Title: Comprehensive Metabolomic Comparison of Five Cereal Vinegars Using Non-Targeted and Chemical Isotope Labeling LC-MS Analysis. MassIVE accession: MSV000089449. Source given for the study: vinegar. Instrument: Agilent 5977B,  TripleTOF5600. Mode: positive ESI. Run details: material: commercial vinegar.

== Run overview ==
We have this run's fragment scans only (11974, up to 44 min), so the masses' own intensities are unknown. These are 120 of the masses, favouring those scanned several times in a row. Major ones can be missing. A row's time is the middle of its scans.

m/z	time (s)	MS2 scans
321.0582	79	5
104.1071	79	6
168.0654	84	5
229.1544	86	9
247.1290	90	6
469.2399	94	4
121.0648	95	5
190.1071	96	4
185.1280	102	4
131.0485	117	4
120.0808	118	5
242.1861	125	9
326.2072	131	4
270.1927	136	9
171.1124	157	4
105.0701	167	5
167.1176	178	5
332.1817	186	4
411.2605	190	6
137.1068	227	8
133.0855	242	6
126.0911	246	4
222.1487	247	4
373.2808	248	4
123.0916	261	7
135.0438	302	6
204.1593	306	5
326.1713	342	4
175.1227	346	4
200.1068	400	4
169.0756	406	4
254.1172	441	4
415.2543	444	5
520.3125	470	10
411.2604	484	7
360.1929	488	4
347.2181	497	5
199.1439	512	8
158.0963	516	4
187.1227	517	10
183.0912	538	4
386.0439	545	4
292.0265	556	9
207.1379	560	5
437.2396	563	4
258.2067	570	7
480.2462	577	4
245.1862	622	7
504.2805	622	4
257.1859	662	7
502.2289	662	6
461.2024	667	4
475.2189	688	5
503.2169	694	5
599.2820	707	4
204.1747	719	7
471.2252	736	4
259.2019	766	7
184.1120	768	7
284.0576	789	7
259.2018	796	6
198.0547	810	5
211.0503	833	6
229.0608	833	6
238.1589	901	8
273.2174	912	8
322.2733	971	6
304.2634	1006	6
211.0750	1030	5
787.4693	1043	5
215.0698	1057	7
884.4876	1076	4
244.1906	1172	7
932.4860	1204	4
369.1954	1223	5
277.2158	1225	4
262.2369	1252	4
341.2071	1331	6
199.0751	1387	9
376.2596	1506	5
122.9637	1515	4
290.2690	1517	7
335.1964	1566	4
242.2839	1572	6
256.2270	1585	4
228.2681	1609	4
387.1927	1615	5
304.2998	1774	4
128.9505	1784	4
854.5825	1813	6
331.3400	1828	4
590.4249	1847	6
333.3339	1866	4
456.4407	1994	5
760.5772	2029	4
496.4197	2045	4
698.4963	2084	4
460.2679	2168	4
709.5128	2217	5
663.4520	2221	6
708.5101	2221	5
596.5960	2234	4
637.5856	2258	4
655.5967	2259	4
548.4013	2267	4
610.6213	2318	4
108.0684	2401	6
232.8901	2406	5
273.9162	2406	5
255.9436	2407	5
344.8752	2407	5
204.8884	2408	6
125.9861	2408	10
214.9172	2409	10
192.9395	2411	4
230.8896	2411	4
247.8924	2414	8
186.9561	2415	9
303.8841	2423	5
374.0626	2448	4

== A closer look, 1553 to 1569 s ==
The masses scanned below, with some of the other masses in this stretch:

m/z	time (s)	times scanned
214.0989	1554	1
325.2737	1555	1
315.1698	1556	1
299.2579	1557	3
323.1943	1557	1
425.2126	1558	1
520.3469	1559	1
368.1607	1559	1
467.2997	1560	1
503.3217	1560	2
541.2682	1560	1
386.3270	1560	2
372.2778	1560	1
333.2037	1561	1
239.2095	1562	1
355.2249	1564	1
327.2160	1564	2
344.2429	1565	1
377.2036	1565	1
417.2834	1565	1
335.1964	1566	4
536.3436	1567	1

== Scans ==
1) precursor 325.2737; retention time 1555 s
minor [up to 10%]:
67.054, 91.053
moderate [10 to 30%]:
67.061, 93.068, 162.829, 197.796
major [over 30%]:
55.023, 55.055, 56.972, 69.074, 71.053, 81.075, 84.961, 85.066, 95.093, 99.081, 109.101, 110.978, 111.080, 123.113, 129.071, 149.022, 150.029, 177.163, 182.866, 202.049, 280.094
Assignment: Tentative composition C20H37O3+.

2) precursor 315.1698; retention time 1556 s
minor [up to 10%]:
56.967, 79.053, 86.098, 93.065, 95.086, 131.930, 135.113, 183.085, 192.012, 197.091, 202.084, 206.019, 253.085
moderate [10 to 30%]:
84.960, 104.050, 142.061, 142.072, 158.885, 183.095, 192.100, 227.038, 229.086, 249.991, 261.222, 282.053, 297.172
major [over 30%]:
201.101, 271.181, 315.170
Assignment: Likely formula C18H22N2O3 ([M+H]+, ion C18H23N2O3+).

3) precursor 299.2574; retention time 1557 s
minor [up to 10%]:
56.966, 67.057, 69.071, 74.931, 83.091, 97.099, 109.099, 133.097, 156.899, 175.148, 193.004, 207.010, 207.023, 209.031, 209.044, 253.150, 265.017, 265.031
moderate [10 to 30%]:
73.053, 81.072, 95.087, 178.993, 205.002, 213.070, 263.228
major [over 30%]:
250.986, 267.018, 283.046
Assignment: Likely formula C18H34O3 ([M+H]+, ion C18H35O3+). Much of the strong signal is not assigned to this ion.

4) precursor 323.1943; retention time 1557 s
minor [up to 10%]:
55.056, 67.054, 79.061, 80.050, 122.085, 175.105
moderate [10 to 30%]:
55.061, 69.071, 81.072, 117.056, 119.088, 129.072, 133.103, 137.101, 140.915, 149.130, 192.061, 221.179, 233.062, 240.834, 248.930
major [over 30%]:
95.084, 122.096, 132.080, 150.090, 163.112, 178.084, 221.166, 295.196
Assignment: Fragments with one fitting formula: 80.050 C5H6N+, 69.071 C5H9+, 67.054 C5H7+.

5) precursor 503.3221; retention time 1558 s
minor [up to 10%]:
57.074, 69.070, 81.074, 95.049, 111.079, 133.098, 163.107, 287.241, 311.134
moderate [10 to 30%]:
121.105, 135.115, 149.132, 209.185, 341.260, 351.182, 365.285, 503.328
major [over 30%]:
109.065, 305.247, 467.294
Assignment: Fragments with one fitting formula: 163.107 C6H15N2O3+, 109.065 C7H9O+, 69.070 C5H9+.

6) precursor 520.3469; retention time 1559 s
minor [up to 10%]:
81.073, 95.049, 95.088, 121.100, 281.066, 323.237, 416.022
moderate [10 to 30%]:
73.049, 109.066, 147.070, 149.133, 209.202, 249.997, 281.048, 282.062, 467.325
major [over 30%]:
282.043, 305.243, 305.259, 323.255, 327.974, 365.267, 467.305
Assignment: Fragments with one fitting formula: 149.133 C11H17+, 109.066 C7H9O+.

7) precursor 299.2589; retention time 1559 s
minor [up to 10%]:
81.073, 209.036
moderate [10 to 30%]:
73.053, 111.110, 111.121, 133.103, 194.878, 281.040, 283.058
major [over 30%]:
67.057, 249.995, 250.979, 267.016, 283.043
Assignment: Tentative composition C18H35O3+. This scan alone may not settle the call. Much of the strong signal is not assigned to this ion.

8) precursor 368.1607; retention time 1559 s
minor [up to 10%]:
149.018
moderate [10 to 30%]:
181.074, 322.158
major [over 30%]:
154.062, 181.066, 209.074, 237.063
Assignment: Likely formula C20H21N3O4 ([M+H]+, ion C20H22N3O4+).

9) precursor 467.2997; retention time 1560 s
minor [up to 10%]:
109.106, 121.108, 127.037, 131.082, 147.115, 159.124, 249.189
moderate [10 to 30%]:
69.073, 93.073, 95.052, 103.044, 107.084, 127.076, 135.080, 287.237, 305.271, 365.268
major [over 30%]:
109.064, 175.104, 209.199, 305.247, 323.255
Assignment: Tentative composition C26H43O7+. Estimated probability 0.68.
Peak assignments:
109.064: C7H9O+
127.076: C7H11O2+
135.080: C9H11O+
287.237: C20H31O+
305.247: C20H33O2+
305.271: C17H37O4+
365.268: C22H37O4+

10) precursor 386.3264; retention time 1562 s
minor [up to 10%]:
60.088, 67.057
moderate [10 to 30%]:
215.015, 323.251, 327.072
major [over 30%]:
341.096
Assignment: Tentative composition C22H44NO4+. Much of the strong signal is not assigned to this ion.

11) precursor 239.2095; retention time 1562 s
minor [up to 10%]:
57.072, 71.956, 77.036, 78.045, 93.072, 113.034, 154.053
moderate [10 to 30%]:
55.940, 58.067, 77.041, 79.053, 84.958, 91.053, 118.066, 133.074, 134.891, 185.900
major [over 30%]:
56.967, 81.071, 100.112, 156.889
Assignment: Fragments with one fitting formula: 100.112 C6H14N+.

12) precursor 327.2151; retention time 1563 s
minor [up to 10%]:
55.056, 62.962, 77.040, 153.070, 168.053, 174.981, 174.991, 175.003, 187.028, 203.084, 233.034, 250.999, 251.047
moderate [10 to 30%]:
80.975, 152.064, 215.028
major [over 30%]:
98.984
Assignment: Tentative composition C18H31O5+. The call may need more than this one scan. Much of the strong signal is not assigned to this ion.

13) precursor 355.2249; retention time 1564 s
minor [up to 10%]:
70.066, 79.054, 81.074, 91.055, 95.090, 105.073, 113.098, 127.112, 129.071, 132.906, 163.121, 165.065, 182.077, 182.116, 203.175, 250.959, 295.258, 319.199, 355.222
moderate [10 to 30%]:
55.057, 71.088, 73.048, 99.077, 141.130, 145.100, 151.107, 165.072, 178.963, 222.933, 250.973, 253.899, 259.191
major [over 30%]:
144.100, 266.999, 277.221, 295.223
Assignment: Fragments with one fitting formula: 151.107 C5H15N2O3+, 129.071 C10H9+, 91.055 C7H7+, 79.054 C6H7+.

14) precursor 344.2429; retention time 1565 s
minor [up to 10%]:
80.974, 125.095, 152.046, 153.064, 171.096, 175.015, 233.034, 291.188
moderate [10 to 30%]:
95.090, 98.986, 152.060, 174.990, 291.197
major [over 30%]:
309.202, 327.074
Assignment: Tentative composition C18H34NO5+. Much of the strong signal is not assigned to this ion.

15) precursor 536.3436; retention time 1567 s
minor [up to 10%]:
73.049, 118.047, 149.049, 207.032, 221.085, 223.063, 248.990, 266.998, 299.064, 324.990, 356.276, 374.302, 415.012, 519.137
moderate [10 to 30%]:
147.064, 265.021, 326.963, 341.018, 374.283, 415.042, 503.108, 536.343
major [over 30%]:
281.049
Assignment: Reads as siloxane background ion. Estimated probability 0.95.

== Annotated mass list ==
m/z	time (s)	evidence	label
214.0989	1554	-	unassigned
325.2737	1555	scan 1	tentatively C20H37O3+
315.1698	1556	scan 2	probably C18H22N2O3 [M+H]+
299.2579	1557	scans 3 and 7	probably C18H34O3 [M+H]+ (the spectrum may be mixed)
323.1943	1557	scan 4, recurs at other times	unassigned (perhaps background, or a peak's tail)
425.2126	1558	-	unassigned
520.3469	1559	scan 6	unassigned
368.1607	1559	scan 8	probably C20H21N3O4 [M+H]+
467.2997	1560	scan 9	tentatively C26H43O7+
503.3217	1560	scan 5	unassigned
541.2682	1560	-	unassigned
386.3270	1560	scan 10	tentatively C22H44NO4+ (the spectrum may be mixed)
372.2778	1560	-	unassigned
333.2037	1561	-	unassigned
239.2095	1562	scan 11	unassigned
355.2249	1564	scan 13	unassigned
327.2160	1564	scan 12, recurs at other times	tentatively C18H31O5+ (the spectrum may be mixed) (perhaps background, or a peak's tail)
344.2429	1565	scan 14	tentatively C18H34NO5+ (the spectrum may be mixed)
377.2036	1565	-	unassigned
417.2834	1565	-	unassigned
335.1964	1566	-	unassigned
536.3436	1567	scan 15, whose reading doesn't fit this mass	unassigned